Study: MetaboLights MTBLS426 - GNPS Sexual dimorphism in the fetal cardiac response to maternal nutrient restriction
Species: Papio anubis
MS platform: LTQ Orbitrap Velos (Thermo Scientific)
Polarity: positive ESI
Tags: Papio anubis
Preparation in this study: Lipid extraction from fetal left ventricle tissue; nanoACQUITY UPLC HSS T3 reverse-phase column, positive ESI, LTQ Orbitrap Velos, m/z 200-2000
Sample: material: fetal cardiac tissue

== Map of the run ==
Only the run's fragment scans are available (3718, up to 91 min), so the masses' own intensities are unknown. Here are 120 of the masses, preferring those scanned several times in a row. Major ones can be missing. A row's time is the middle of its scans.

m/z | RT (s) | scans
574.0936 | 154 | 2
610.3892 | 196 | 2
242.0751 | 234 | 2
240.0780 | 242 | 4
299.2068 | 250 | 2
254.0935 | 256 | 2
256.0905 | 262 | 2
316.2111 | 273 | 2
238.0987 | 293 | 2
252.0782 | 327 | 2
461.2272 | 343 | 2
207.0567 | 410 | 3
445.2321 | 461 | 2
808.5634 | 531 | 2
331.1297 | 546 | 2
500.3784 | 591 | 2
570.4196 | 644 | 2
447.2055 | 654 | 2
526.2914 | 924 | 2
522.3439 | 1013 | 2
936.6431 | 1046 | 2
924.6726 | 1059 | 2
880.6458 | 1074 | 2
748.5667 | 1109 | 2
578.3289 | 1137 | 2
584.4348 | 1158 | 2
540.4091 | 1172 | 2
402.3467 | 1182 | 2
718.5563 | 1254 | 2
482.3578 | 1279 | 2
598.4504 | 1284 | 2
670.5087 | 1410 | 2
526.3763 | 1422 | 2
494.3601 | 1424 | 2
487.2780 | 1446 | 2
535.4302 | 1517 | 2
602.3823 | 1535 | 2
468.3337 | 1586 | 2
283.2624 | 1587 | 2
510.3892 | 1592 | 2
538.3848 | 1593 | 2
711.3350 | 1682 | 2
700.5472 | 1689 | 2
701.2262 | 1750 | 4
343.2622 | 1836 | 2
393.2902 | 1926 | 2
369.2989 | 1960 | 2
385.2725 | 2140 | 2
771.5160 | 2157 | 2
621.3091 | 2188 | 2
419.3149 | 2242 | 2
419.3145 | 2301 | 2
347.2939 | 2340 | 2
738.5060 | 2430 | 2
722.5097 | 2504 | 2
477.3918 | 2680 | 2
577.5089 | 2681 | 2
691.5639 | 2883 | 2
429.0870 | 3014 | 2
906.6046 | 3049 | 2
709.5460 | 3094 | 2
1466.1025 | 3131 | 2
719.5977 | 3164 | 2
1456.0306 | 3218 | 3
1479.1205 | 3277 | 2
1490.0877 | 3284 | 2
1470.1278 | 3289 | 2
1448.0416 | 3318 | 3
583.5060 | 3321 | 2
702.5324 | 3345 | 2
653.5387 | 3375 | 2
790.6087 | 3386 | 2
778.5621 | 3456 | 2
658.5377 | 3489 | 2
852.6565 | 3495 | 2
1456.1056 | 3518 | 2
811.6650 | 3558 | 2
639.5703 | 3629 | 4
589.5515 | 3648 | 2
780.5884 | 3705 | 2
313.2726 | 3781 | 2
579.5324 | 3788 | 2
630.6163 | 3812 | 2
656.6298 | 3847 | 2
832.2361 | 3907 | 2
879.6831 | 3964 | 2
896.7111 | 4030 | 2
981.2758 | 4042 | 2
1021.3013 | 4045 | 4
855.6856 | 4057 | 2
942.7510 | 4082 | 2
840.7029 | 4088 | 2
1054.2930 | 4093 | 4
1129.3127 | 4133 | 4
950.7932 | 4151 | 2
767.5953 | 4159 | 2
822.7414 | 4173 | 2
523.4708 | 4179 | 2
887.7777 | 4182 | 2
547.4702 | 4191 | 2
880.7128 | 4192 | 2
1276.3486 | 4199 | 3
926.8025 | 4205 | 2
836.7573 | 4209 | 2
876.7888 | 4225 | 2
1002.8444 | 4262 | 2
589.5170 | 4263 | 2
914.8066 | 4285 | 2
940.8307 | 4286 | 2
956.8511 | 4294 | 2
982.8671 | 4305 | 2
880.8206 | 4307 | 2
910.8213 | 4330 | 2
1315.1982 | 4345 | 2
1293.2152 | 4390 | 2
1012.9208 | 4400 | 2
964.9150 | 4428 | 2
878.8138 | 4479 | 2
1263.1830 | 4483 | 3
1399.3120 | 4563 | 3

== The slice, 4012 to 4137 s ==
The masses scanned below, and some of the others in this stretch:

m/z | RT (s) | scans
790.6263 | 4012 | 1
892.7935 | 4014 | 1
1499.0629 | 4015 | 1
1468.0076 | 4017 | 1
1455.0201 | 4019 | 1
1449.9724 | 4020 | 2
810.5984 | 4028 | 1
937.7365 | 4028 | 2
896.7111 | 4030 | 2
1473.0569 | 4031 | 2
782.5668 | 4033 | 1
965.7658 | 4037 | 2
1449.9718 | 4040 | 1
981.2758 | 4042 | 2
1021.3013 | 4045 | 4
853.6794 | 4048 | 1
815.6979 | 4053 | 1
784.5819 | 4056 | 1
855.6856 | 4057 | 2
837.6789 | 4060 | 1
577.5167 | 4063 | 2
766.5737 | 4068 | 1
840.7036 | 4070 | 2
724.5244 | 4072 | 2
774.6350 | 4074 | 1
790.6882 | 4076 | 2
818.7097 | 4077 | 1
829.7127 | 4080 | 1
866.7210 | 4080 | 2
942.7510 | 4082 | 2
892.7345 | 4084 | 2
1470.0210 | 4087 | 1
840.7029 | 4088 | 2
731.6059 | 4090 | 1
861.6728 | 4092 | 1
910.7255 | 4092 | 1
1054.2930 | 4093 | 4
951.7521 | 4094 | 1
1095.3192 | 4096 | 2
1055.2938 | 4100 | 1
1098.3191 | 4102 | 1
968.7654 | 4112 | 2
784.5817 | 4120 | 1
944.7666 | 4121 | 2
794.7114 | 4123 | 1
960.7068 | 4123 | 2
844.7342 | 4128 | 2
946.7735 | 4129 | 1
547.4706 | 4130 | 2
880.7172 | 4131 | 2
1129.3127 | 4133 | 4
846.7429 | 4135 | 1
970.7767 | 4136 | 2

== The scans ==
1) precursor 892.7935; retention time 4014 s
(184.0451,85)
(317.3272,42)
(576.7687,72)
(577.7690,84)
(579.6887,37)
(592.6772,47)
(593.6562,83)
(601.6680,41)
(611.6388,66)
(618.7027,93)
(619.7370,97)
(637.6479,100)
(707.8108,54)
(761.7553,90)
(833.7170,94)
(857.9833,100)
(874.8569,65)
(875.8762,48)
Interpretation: Tentative composition C55H106NO7+. This ion alone may not settle the call.

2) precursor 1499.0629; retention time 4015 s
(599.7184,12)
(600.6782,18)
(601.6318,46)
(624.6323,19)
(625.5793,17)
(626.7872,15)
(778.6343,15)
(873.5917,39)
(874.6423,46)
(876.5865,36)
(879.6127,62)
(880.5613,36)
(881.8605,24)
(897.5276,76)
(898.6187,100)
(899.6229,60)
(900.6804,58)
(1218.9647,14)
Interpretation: Tentative composition C83H154NO17P2+. Much of the strong signal is not assigned to this ion.

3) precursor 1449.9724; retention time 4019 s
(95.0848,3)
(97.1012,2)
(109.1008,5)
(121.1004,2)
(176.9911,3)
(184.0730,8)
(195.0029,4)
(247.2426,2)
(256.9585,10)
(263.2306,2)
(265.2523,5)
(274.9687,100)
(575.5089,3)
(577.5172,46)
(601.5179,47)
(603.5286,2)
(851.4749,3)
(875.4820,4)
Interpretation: Tentative composition C79H144NaO17P2+. (p = 0.64).
Peak formulas, by exact mass:
- 109.1008 = C8H13+
- 195.0029 = C3H9NaO6P+
- 256.9585 = C3H8NaO8P2+
- 265.2523 = C18H33O+
- 274.9687 = C3H10NaO9P2+

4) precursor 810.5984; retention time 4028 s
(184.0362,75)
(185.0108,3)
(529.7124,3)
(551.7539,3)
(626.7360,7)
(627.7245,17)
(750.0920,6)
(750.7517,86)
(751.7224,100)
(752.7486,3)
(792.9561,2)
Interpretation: Tentative composition C46H85NO8P+. Much of the strong signal is not assigned to this ion.

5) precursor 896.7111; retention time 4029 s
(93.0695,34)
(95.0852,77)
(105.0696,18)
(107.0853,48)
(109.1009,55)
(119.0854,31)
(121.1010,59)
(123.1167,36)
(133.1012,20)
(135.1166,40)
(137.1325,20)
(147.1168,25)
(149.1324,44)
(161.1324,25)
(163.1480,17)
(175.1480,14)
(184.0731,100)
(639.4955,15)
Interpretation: Fragments are those of a phosphatidylcholine. Mass fits PC 44:3, C52H98NO8P, as [M+H]+.
Peak formulas, by exact mass:
- 93.0695 = C7H9+
- 95.0852 = C7H11+
- 105.0696 = C8H9+
- 107.0853 = C8H11+
- 109.1009 = C8H13+
- 119.0854 = C9H11+
- 121.1010 = C9H13+
- 123.1167 = C9H15+
- 133.1012 = C10H13+
- 135.1166 = C10H15+
- 137.1325 = C10H17+
- 147.1168 = C11H15+
- 149.1324 = C11H17+
- 161.1324 = C12H17+
- 163.1480 = C12H19+
- 175.1480 = C13H19+
- 184.0731 = C5H15NO4P+
- 639.4955 = C34H72O8P+

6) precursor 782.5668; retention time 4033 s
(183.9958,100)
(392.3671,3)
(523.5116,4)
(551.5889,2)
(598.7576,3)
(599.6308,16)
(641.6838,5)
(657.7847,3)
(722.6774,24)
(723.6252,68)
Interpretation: Tentative composition C44H81NO8P+.

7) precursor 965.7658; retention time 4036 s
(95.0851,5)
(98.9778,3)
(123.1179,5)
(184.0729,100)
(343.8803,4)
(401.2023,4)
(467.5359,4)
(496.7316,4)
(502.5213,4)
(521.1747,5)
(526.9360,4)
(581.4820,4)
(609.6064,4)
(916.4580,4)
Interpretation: Likely the lipid PC 48:5 (C56H102NO8P, [M+NH4]+). (p = 0.76).
Peak formulas, by exact mass:
- 95.0851 = C7H11+
- 184.0729 = C5H15NO4P+

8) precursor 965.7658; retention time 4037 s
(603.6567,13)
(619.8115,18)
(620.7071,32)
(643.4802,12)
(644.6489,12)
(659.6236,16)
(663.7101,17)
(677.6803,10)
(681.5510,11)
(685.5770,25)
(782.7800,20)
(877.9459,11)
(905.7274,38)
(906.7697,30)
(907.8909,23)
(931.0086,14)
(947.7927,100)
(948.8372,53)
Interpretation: Tentative composition C56H106N2O8P+. This scan alone may not settle the call.

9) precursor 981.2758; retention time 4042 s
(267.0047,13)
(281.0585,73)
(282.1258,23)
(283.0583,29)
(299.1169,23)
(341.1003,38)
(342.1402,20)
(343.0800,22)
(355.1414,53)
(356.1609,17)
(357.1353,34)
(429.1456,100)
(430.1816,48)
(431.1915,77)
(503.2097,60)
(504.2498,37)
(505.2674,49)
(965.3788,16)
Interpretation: Likely siloxane background ion. This scan alone may not settle the call. (p = 0.93)

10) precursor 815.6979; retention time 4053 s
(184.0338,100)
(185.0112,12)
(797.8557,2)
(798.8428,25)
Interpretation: Tentative composition C47H96N2O6P+. Much of the strong signal is not assigned to this ion.

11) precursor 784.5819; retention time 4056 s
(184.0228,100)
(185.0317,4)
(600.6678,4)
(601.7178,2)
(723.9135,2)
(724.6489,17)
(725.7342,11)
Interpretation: Likely the lipid PC 36:3 (C44H82NO8P, [M+H]+). (p = 0.72).
Peak formulas, by exact mass:
- 184.0228 = C7H6NO5+

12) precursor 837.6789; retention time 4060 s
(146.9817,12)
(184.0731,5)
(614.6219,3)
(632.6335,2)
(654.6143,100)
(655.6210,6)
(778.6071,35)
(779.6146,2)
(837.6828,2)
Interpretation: Likely the lipid SM 42:1;O2 (C47H95N2O6P, [M+Na]+). (p = 0.82).
Peak formulas, by exact mass:
- 146.9817 = C2H5NaO4P+
- 778.6071 = C44H86NNaO6P+ (C3H9N lost)
- 837.6828 = precursor

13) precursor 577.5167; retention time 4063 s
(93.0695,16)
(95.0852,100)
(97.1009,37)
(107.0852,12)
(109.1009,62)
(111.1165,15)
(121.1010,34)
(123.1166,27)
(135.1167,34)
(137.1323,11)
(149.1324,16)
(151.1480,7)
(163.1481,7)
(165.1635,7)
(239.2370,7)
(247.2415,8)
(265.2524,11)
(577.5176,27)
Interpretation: Ion formula C37H69O4+; adduct and structure open. (p = 1.00).
Peak formulas, by exact mass:
- 93.0695 = C7H9+
- 95.0852 = C7H11+
- 97.1009 = C7H13+
- 107.0852 = C8H11+
- 109.1009 = C8H13+
- 111.1165 = C8H15+
- 121.1010 = C9H13+
- 123.1166 = C9H15+
- 135.1167 = C10H15+
- 137.1323 = C10H17+
- 149.1324 = C11H17+
- 151.1480 = C11H19+
- 163.1481 = C12H19+
- 165.1635 = C12H21+
- 239.2370 = C16H31O+
- 247.2415 = C18H31+
- 265.2524 = C18H33O+
- 577.5176 = precursor

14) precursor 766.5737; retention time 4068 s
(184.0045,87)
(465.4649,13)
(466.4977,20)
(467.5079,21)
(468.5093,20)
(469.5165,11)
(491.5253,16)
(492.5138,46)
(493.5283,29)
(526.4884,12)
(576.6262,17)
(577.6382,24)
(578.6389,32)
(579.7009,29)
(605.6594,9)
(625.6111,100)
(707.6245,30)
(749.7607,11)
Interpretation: Tentative composition C44H81NO7P+.

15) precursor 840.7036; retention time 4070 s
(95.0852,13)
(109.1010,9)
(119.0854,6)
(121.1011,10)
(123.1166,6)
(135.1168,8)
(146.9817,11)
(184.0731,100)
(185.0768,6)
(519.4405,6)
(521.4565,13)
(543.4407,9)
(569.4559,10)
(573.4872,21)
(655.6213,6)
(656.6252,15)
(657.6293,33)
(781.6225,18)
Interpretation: Lipid: TG 50:6 (C53H90O6, [M+NH4]+).
Peak formulas, by exact mass:
- 95.0852 = C7H11+
- 109.1010 = C8H13+
- 119.0854 = C9H11+
- 121.1011 = C9H13+
- 123.1166 = C9H15+
- 135.1168 = C10H15+
- 519.4405 = C33H59O4+
- 521.4565 = C33H61O4+
- 543.4407 = C35H59O4+
- 569.4559 = C37H61O4+
- 573.4872 = C37H65O4+
- 655.6213 = C41H83O5+ (C12H11NO lost)
- 656.6252 = C48H80+•
- 657.6293 = C48H81+ (C5H13NO6 lost)

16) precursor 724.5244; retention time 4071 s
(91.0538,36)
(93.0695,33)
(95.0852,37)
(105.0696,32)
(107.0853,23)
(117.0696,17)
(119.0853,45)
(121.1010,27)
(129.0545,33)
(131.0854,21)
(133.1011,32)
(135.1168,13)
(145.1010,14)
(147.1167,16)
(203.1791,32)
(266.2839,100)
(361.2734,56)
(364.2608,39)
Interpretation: Ion formula C41H75NO7P+; adduct and structure open. (p = 1.00).
Peak formulas, by exact mass:
- 91.0538 = C7H7+
- 93.0695 = C7H9+
- 95.0852 = C7H11+
- 105.0696 = C8H9+
- 107.0853 = C8H11+
- 117.0696 = C9H9+
- 119.0853 = C9H11+
- 121.1010 = C9H13+
- 129.0545 = C6H9O3+
- 131.0854 = C10H11+
- 133.1011 = C10H13+
- 135.1168 = C10H15+
- 145.1010 = C11H13+
- 147.1167 = C11H15+
- 203.1791 = C15H23+
- 266.2839 = C18H36N+
- 361.2734 = C23H37O3+
- 364.2608 = C18H39NO4P+

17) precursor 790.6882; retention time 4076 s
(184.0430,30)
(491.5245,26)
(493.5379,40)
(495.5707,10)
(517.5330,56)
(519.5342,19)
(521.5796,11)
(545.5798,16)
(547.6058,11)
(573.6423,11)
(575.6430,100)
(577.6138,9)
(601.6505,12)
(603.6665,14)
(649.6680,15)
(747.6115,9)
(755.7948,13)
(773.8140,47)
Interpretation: Ion formula C49H92NO6+; adduct and structure open. This scan alone may not settle the call.

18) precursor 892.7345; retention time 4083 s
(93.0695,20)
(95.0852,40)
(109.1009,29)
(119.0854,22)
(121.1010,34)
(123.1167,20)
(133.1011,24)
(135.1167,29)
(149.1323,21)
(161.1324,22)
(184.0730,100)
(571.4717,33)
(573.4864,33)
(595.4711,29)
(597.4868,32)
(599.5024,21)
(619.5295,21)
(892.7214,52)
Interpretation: Level 3: TG 54:8 | C57H94O6 | [M+NH4]+. Sum composition; the individual chains are not resolved.
Peak formulas, by exact mass:
- 93.0695 = C7H9+
- 95.0852 = C7H11+
- 109.1009 = C8H13+
- 119.0854 = C9H11+
- 121.1010 = C9H13+
- 123.1167 = C9H15+
- 133.1011 = C10H13+
- 135.1167 = C10H15+
- 149.1323 = C11H17+
- 161.1324 = C12H17+
- 571.4717 = C37H63O4+
- 573.4864 = C37H65O4+
- 595.4711 = C39H63O4+
- 597.4868 = C39H65O4+
- 599.5024 = C39H67O4+
- 619.5295 = C39H71O5+

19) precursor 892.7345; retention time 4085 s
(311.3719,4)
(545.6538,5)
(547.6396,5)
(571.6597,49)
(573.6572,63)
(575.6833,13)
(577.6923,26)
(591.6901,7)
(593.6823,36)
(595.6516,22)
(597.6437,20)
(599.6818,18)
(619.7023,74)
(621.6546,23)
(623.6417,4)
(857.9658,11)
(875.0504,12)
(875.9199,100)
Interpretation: Tentative composition C57H98NO6+.

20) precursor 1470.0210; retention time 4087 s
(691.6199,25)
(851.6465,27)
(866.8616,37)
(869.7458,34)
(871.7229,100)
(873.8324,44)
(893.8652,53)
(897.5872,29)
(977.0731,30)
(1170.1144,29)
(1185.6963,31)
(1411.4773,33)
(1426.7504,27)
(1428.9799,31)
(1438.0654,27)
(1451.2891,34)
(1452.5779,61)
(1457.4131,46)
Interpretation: Tentative composition C82H148N2NaO14P2+. This ion alone may not settle the call. Much of the strong signal is not assigned to this ion.

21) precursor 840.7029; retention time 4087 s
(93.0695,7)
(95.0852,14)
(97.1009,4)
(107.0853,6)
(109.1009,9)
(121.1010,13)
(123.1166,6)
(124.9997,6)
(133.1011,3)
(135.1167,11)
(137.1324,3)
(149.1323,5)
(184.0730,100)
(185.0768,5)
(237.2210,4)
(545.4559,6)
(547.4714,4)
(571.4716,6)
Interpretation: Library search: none. No confident formula. Fragments with one fitting formula: 149.1323 C11H17+, 135.1167 C10H15+, 123.1166 C9H15+, 121.1010 C9H13+, 109.1009 C8H13+, 107.0853 C8H11+, 95.0852 C7H11+, 93.0695 C7H9+.

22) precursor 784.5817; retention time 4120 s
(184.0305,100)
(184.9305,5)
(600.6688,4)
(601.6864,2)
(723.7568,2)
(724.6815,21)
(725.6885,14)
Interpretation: Likely the lipid PC 36:3 (C44H82NO8P, [M+H]+). (p = 0.71)

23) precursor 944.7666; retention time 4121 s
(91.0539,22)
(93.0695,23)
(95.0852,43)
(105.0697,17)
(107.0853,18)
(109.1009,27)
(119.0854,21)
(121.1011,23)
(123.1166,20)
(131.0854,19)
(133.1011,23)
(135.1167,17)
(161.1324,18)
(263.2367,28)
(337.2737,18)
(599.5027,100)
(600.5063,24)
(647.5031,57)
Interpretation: Lipid: TG 58:10 (C61H98O6, [M+NH4]+). Sum composition; the individual chains are not resolved.
Peak formulas, by exact mass:
- 91.0539 = C7H7+
- 93.0695 = C7H9+
- 95.0852 = C7H11+
- 105.0697 = C8H9+
- 107.0853 = C8H11+
- 109.1009 = C8H13+
- 119.0854 = C9H11+
- 121.1011 = C9H13+
- 123.1166 = C9H15+
- 131.0854 = C10H11+
- 133.1011 = C10H13+
- 135.1167 = C10H15+
- 161.1324 = C12H17+
- 263.2367 = C18H31O+
- 337.2737 = C21H37O3+
- 599.5027 = C39H67O4+
- 647.5031 = C43H67O4+

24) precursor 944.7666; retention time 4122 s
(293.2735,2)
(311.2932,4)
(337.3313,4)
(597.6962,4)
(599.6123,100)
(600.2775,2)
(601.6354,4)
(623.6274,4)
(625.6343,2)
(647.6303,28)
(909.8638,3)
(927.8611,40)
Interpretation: Tentative composition C61H102NO6+.
Peak formulas, by exact mass:
- 599.6123 = C42H79O+
- 647.6303 = C43H83O3+

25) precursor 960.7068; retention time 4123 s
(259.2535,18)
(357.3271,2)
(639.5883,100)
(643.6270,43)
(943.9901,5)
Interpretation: Tentative composition C63H94NO6+. This scan alone may not settle the call. (p = 0.71).
Peak formulas, by exact mass:
- 643.6270 = C43H81NO2+•

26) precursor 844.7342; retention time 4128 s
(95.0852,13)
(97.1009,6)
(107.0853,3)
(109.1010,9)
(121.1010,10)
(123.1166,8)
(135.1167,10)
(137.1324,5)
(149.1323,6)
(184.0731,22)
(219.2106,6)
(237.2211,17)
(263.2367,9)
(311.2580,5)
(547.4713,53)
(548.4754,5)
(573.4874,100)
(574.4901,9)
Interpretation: Lipid: TG 50:4 (C53H94O6, [M+NH4]+).
Peak formulas, by exact mass:
- 95.0852 = C7H11+
- 97.1009 = C7H13+
- 109.1010 = C8H13+
- 121.1010 = C9H13+
- 123.1166 = C9H15+
- 135.1167 = C10H15+
- 137.1324 = C10H17+
- 149.1323 = C11H17+
- 219.2106 = C16H27+
- 237.2211 = C16H29O+
- 263.2367 = C18H31O+
- 311.2580 = C19H35O3+
- 547.4713 = C35H63O4+
- 573.4874 = C37H65O4+

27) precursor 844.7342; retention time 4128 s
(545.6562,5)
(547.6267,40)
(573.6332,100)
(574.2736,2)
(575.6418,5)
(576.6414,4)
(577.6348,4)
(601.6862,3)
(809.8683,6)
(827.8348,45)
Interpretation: Ion C53H98NO6+, likely [M+NH4]+ of C53H94O6; structure open. This scan alone may not settle the call. (p = 0.93).
Peak formulas, by exact mass:
- 573.6332 = C41H81+

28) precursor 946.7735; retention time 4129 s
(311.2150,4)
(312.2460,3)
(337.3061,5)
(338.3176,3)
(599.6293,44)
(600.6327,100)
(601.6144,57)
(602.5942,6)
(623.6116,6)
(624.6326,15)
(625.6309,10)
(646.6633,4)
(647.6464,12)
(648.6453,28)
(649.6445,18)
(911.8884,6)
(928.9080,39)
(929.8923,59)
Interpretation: Tentative composition C61H102NO6+. What was isolated is the M+2 isotope of that ion.

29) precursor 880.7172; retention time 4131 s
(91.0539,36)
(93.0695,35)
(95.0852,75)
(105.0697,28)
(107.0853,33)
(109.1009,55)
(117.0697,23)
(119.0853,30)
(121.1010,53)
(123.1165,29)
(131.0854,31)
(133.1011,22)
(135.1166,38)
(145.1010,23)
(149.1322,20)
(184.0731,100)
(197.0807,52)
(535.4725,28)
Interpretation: Level 3: PC O-44:4 | C52H98NO7P | [M+H]+.
Peak formulas, by exact mass:
- 91.0539 = C7H7+
- 93.0695 = C7H9+
- 95.0852 = C7H11+
- 105.0697 = C8H9+
- 107.0853 = C8H11+
- 109.1009 = C8H13+
- 117.0697 = C9H9+
- 119.0853 = C9H11+
- 121.1010 = C9H13+
- 123.1165 = C9H15+
- 131.0854 = C10H11+
- 133.1011 = C10H13+
- 135.1166 = C10H15+
- 145.1010 = C11H13+
- 149.1322 = C11H17+
- 184.0731 = C5H15NO4P+
- 197.0807 = C10H13O4+
- 535.4725 = C34H63O4+

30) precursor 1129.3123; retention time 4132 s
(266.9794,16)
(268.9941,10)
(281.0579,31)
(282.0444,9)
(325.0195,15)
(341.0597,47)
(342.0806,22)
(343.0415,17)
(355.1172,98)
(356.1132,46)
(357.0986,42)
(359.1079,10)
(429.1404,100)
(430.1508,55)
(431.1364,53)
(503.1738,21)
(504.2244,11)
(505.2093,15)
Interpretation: Likely siloxane background ion. This scan alone may not settle the call. (p = 0.93)

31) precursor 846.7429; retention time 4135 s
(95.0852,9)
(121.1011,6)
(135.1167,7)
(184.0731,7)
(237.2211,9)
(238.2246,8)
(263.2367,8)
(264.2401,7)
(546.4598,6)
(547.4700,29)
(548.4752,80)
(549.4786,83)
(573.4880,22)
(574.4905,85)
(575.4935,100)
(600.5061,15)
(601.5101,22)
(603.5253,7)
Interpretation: Tentative composition C53H98NO6+. What was isolated is the M+2 isotope of that ion.

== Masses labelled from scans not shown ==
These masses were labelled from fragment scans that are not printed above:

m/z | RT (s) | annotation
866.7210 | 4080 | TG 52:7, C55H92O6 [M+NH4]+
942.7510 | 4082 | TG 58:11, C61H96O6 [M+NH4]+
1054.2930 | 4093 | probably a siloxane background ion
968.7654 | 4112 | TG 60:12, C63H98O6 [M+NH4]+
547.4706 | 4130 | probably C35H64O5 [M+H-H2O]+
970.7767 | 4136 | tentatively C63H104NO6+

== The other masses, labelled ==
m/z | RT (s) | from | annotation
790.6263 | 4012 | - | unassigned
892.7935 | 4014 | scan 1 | tentatively C55H106NO7+
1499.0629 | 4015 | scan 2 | tentatively C83H154NO17P2+ (the spectrum may be mixed)
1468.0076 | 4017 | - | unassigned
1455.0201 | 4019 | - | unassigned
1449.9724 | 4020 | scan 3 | tentatively C79H144NaO17P2+
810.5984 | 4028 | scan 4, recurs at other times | tentatively C46H85NO8P+ (the spectrum may be mixed) (perhaps background, or a peak's tail)
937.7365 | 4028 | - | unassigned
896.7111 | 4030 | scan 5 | PC 44:3, C52H98NO8P [M+H]+
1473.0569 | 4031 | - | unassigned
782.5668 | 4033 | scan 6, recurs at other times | tentatively C44H81NO8P+ (perhaps background, or a peak's tail)
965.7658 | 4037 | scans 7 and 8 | likely PC 48:5, C56H102NO8P [M+NH4]+
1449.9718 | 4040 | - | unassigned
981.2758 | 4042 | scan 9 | probably a siloxane background ion
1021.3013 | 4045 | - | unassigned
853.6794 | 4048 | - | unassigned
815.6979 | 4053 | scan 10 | tentatively C47H96N2O6P+ (the spectrum may be mixed)
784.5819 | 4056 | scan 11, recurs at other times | likely PC 36:3, C44H82NO8P [M+H]+ (perhaps background, or a peak's tail)
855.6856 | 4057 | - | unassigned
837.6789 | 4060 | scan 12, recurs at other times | likely SM 42:1;O2, C47H95N2O6P [M+Na]+ (perhaps background, or a peak's tail)
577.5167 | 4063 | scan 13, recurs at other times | C37H69O4+ (perhaps background, or a peak's tail)
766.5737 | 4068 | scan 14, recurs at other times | tentatively C44H81NO7P+ (perhaps background, or a peak's tail)
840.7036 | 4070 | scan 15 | TG 50:6, C53H90O6 [M+NH4]+
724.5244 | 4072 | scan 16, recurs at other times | C41H75NO7P+ (perhaps background, or a peak's tail)
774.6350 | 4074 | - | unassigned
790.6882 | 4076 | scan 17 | probably C49H92NO6+
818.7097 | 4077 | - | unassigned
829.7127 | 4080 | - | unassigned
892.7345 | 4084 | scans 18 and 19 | TG 54:8, C57H94O6 [M+NH4]+
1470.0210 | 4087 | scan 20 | tentatively C82H148N2NaO14P2+ (the spectrum may be mixed)
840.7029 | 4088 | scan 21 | unassigned
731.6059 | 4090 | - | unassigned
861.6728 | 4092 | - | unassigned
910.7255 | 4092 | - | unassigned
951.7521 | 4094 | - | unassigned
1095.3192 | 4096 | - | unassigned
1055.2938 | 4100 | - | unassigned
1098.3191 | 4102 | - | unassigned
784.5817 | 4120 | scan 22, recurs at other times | likely PC 36:3, C44H82NO8P [M+H]+ (perhaps background, or a peak's tail)
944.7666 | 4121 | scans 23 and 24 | TG 58:10, C61H98O6 [M+NH4]+
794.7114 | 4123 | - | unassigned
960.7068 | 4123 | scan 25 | tentatively C63H94NO6+
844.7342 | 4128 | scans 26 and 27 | TG 50:4, C53H94O6 [M+NH4]+
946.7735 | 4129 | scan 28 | perhaps an isotope peak of C61H102NO6+
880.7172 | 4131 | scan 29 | PC O-44:4, C52H98NO7P [M+H]+
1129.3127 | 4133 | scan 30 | probably a siloxane background ion
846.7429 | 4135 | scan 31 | perhaps an isotope peak of C53H98NO6+